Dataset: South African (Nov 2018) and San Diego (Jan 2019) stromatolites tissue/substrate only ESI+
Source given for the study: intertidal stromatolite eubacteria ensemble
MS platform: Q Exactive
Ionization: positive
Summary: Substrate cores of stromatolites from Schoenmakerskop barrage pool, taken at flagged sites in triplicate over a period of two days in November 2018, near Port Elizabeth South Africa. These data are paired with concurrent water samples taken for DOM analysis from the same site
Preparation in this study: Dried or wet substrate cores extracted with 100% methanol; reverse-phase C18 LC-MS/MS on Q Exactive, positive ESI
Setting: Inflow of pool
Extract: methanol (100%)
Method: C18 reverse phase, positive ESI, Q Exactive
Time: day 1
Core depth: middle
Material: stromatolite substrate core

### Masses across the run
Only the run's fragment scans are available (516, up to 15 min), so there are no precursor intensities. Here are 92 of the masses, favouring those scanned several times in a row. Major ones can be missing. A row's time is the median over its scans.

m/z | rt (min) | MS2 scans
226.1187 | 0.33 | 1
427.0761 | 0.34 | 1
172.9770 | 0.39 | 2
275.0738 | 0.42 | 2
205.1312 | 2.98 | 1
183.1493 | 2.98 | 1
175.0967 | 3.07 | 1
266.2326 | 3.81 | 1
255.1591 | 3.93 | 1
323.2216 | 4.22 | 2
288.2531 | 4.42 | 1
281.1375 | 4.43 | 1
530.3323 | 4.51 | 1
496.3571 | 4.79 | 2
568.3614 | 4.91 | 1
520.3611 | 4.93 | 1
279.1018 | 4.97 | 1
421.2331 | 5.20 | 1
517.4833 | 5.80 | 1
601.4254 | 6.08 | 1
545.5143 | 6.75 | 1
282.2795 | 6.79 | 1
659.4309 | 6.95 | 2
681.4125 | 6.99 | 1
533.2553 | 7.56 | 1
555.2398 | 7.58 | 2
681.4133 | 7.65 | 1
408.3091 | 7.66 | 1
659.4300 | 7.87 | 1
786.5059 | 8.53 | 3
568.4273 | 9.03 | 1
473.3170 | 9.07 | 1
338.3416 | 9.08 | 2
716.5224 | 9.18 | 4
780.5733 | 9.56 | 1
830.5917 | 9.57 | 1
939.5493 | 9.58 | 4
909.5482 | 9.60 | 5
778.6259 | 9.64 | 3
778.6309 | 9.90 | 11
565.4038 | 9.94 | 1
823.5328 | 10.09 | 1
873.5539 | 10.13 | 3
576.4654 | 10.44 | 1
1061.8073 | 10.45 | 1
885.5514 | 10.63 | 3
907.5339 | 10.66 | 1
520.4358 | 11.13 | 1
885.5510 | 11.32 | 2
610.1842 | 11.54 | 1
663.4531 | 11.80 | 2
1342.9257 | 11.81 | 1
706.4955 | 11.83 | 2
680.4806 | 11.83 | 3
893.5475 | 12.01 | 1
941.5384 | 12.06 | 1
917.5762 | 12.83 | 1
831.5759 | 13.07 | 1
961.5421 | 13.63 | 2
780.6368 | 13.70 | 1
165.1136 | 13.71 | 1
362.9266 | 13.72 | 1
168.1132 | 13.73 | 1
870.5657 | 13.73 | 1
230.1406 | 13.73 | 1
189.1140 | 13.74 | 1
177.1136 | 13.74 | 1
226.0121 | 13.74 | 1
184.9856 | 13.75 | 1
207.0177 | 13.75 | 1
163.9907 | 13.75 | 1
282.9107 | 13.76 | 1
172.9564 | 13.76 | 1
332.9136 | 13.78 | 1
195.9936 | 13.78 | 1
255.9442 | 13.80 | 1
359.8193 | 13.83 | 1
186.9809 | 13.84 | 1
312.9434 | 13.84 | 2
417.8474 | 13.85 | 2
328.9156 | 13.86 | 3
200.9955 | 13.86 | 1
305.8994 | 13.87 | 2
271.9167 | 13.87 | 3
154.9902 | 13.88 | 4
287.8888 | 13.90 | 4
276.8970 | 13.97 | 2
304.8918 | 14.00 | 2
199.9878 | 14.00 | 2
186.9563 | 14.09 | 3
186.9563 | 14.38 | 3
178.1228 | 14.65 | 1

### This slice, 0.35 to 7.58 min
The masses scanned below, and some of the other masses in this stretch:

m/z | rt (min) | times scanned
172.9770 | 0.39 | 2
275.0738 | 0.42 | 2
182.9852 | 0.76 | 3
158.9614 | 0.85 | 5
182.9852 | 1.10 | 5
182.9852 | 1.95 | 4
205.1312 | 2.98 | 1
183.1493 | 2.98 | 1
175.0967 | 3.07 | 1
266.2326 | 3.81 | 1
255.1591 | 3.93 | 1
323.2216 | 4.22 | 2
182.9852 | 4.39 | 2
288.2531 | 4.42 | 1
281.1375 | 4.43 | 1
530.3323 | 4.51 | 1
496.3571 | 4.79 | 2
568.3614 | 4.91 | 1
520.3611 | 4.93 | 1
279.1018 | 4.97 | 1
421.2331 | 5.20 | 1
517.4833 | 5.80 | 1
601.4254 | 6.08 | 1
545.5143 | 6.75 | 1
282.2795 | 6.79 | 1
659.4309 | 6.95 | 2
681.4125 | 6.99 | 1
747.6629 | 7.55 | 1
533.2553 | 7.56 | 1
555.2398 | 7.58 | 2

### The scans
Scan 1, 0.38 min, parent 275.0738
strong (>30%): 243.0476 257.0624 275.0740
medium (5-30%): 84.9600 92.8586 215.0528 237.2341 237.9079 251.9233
Neutral losses: H2O to 257.0624, CH4O to 243.0476, C2H4O2 to 215.0528. Tentative formulas, best first: C9H16NaO8+ 0.69; C15H15O3S+ 0.30. If right, neutral C9H16O8, [M+Na]+. If C9H16NaO8+: assigned ions: 257.0624 C9H14NaO7+, 243.0476 C8H12NaO7+, 215.0528 C7H12NaO6+. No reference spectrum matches.

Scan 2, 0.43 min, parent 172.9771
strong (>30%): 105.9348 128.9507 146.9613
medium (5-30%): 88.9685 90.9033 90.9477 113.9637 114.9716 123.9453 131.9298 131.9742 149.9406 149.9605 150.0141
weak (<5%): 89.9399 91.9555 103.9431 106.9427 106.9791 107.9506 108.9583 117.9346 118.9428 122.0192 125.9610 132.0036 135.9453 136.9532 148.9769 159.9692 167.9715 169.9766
Reads as inorganic or metal-containing ion. Estimated probability 0.80.

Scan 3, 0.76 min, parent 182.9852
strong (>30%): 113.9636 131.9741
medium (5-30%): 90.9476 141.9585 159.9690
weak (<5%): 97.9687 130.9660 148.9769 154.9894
Reads as inorganic or metal-containing ion. Estimated probability 0.80.

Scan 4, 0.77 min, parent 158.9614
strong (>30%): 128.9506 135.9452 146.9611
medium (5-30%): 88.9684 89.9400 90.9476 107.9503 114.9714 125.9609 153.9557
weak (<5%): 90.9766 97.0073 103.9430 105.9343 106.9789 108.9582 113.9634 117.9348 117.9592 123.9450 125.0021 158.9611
Reads as salt cluster ion. Estimated probability 0.80.

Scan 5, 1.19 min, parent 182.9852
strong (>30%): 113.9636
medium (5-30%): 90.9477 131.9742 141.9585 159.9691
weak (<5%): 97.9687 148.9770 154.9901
Reads as inorganic or metal-containing ion. Estimated probability 0.80.

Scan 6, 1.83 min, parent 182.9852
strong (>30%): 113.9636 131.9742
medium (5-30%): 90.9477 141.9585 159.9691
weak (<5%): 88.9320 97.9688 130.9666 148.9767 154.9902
Reads as inorganic or metal-containing ion. Estimated probability 0.80.

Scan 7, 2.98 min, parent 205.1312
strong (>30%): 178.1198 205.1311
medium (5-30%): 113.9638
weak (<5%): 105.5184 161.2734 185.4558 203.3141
The ion is C10H18N2NaO+. This scan alone may not settle the call. Estimated probability 0.93.
Peak formulas, by exact mass:
- 178.1198: C9H17NNaO+ (loss of HCN)
- 205.1311: precursor

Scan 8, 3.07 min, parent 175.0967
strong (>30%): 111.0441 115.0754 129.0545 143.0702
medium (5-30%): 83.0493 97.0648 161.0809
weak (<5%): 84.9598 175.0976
Likely Dimethyl adipate, COC(=O)CCCCC(=O)OC (C8H14O4, [M+H]+). Estimated probability 0.75. Class: Fatty Acyls.
Peak formulas, by exact mass:
- 83.0493: C5H7O+ (loss of C3H8O3)
- 97.0648: C6H9O+ (loss of C2H6O3)
- 111.0441: C6H7O2+
- 115.0754: C6H11O2+ from *CCCCC(=O)OC
- 129.0545: C6H9O3+ (loss of C2H6O)
- 143.0702: C7H11O3+ (loss of CH4O)
- 161.0809: C7H13O4+ (loss of CH2)
- 175.0976: precursor
Ranked candidates for C8H14O4 [M+H]+:
- Dimethyl adipate, COC(=O)CCCCC(=O)OC, p=75%
- not listed, p=25%

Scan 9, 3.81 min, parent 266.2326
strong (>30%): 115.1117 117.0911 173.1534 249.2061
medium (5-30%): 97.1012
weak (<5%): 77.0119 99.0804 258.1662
Likely Tri(propylene glycol) butyl ether, CCCCOCC(C)OCC(C)OCC(C)O (C13H28O4, [M+NH4]+). Estimated probability 0.71. Class: Organooxygen compounds.
Peak formulas, by exact mass:
- 97.1012: C7H13+
- 99.0804: C6H11O+
- 115.1117: C7H15O+ from *C(C)COCCCC
- 117.0911: C6H13O2+ from *CC(C)OCC(C)O
- 173.1534: C10H21O2+ from *C(C)COC(C)COCCCC
- 249.2061: C13H29O4+ (loss of NH3)
Ranked candidates for C13H28O4 [M+NH4]+:
- Tri(propylene glycol) butyl ether, CCCCOCC(C)OCC(C)OCC(C)O, p=71%
- 3-[3-(3-butoxypropoxy)propoxy]propan-1-ol, CCCCOCCCOCCCOCCCO, p=8%
- not listed, p=21%

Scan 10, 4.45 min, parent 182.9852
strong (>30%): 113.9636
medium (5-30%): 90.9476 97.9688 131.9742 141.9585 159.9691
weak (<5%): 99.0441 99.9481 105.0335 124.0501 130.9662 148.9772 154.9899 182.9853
Reads as inorganic or metal-containing ion. Estimated probability 0.80.

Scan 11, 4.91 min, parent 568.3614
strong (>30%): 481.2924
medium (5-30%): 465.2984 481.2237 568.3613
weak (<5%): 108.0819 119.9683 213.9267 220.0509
A weak lead: LDGTS 22:6, C32H51NO6, [M+Na]+. This ion alone may not settle the call. Estimated probability 0.69.

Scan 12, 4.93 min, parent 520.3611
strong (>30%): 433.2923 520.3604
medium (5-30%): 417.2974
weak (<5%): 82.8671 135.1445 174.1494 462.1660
Tentative composition C28H51NNaO6+. This scan alone may not settle the call. Estimated probability 0.82.
Peak formulas, by exact mass:
- 417.2974: C24H42NaO4+
- 433.2923: C24H42NaO5+ (loss of C4H9NO)
- 520.3604: precursor

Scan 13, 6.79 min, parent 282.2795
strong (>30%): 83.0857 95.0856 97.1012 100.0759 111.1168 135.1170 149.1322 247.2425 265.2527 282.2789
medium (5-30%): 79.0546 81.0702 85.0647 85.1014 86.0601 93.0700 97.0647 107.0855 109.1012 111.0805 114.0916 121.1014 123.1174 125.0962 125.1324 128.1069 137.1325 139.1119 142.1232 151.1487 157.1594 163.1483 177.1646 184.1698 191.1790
A weak lead: FA 18:1 amide, C18H35NO, [M+H]+. Estimated probability 0.52.
Peak formulas, by exact mass:
- 79.0546: C6H7+
- 81.0702: C6H9+
- 83.0857: C6H11+
- 85.0647: C5H9O+
- 85.1014: C6H13+
- 86.0601: C4H8NO+
- 93.0700: C7H9+
- 95.0856: C7H11+
- 97.0647: C6H9O+
- 97.1012: C7H13+
- 100.0759: C5H10NO+
- 107.0855: C8H11+
- 109.1012: C8H13+
- 111.0805: C7H11O+
- 111.1168: C8H15+
- 114.0916: C6H12NO+
- 121.1014: C9H13+
- 123.1174: C9H15+
- 125.0962: C8H13O+
- 125.1324: C9H17+
- 128.1069: C7H14NO+
- 135.1170: C10H15+
- 137.1325: C10H17+
- 139.1119: C9H15O+
- 142.1232: C8H16NO+
- 149.1322: C11H17+
- 151.1487: C11H19+
- 157.1594: C10H21O+
- 184.1698: C11H22NO+ (loss of C7H14)
- 247.2425: C18H31+ (loss of H2O + NH3)
- 265.2527: C18H33O+ (loss of NH3)
- 282.2789: precursor

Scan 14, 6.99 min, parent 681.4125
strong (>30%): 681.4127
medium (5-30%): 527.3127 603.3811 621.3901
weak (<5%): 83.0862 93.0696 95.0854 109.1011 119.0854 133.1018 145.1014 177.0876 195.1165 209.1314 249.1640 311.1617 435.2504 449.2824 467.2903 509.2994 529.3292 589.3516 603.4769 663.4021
Tentatively Fucoxanthin, CC(=O)OC1CC(C)(C)C(=C=CC(C)=CC=CC(C)=CC=CC=C(C)C=CC=C(C)C(=O)CC23OC2(C)CC(O)CC3(C)C)C(C)(O)C1 (C42H58O6, [M+Na]+). Estimated probability 0.67. Class: Prenol lipids.
Peak formulas, by exact mass:
- 83.0862: C6H11+
- 93.0696: C7H9+
- 95.0854: C7H11+
- 109.1011: C8H13+
- 119.0854: C9H11+
- 133.1018: C10H13+
- 145.1014: C11H13+
- 177.0876: C9H14NaO2+
- 195.1165: C15H15+
- 209.1314: C16H17+
- 249.1640: C19H21+
- 311.1617: C18H24NaO3+
- 435.2504: C26H36NaO4+
- 467.2903: C31H40NaO2+
- 621.3901: C40H54NaO4+ (loss of C2H4O2)
- 663.4021: C42H56NaO5+ (loss of H2O)
- 681.4127: precursor
Ranked candidates for C42H58O6 [M+Na]+:
- Fucoxanthin, CC(=O)OC1CC(C)(C)C(=C=CC(C)=CC=CC(C)=CC=CC=C(C)C=CC=C(C)C(=O)CC23OC2(C)CC(O)CC3(C)C)C(C)(O)C1, p=67%
- not listed, p=33%

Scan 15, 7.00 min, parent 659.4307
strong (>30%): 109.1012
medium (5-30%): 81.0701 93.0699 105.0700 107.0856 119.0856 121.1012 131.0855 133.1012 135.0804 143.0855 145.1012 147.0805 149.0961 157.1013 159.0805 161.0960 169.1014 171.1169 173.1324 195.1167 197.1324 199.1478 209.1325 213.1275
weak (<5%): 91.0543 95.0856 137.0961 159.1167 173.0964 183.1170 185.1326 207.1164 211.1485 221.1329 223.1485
Comes out with scan 14, and together they fit one molecule, C42H58O6, as [M+Na]+ there and [M+H]+ here. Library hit: Fucoxanthin; C42H58O6; [M+H]+; CC(=O)OC1CC(C)(C)C(=C=CC(C)=CC=CC(C)=CC=CC=C(C)C=CC=C(C)C(=O)CC23OC2(C)CC(O)CC3(C)C)C(C)(O)C1. No standard was run, so an isomer is possible. (Lipids and lipid-like molecules > Prenol lipids).
Peak formulas, by exact mass:
- 81.0701: C6H9+
- 93.0699: C7H9+
- 95.0856: C7H11+
- 105.0700: C8H9+
- 107.0856: C8H11+
- 109.1012: C8H13+
- 119.0856: C9H11+
- 121.1012: C9H13+
- 131.0855: C10H11+
- 133.1012: C10H13+
- 135.0804: C9H11O+
- 137.0961: C9H13O+
- 143.0855: C11H11+
- 145.1012: C11H13+
- 147.0805: C10H11O+
- 149.0961: C10H13O+
- 157.1013: C12H13+
- 159.0805: C11H11O+
- 159.1167: C12H15+
- 161.0960: C11H13O+
- 169.1014: C13H13+
- 171.1169: C13H15+
- 173.0964: C12H13O+
- 173.1324: C13H17+
- 183.1170: C14H15+
- 185.1326: C14H17+
- 195.1167: C15H15+
- 197.1324: C15H17+
- 199.1478: C15H19+
- 207.1164: C16H15+
- 209.1325: C16H17+
- 211.1485: C16H19+
- 213.1275: C15H17O+
- 221.1329: C17H17+
- 223.1485: C17H19+

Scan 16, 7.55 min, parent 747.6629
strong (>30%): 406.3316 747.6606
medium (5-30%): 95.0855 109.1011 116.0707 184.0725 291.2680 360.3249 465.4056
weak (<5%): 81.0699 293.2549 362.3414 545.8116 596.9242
Low-mass fragments fit 116.0707 C5H10NO2+, 109.1011 C8H13+, 95.0855 C7H11+, 81.0699 C6H9+. Tentative formulas, best first: C46H87N2O5+ 0.28. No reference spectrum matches.

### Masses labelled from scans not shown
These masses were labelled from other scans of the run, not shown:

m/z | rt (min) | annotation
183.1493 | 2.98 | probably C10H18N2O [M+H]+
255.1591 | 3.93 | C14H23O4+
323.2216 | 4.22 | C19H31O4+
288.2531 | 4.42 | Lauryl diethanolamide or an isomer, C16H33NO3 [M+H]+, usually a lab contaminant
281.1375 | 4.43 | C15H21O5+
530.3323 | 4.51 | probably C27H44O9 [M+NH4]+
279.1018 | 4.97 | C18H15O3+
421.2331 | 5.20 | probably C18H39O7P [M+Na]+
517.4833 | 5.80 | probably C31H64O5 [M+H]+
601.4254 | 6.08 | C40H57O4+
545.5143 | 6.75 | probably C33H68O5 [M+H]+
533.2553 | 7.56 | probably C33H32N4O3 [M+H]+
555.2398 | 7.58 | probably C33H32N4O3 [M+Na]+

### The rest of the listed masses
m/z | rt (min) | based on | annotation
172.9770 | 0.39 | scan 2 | probably an inorganic or metal-containing ion
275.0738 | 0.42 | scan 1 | unassigned
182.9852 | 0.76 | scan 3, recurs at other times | probably an inorganic or metal-containing ion (perhaps background, or a peak's tail)
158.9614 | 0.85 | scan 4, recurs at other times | probably a salt cluster ion (perhaps background, or a peak's tail)
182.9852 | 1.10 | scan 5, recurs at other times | probably an inorganic or metal-containing ion (perhaps background, or a peak's tail)
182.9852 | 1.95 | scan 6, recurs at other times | probably an inorganic or metal-containing ion (perhaps background, or a peak's tail)
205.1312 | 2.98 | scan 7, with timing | probably [M+Na]+ of the molecule that gives 183.1493 (C10H18N2O)
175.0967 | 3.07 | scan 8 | likely Dimethyl adipate, C8H14O4 [M+H]+, usually a lab contaminant
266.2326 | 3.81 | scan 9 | likely Tri(propylene glycol) butyl ether, C13H28O4 [M+NH4]+, usually a lab contaminant
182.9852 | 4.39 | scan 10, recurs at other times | probably an inorganic or metal-containing ion (perhaps background, or a peak's tail)
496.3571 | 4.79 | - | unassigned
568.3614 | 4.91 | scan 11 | tentatively LDGTS 22:6, C32H51NO6 [M+Na]+
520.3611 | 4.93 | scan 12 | tentatively C28H51NNaO6+
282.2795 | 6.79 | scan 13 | tentatively FA 18:1 amide, C18H35NO [M+H]+, usually a lab contaminant
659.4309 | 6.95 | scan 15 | putatively Fucoxanthin, C42H58O6 [M+H]+
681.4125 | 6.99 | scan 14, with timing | probably [M+Na]+ of the molecule that gives 659.4309 (putatively Fucoxanthin)
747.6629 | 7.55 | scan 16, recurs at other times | unassigned (perhaps background, or a peak's tail)

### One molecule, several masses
- At 2.98 min, 2 masses probably come from one molecule, C10H18N2O: 183.1493 [M+H]+ and 205.1312 [M+Na]+.
- At 6.95 min, 2 masses probably come from one molecule, putatively Fucoxanthin (C42H58O6): 659.4309 [M+H]+ and 681.4125 [M+Na]+.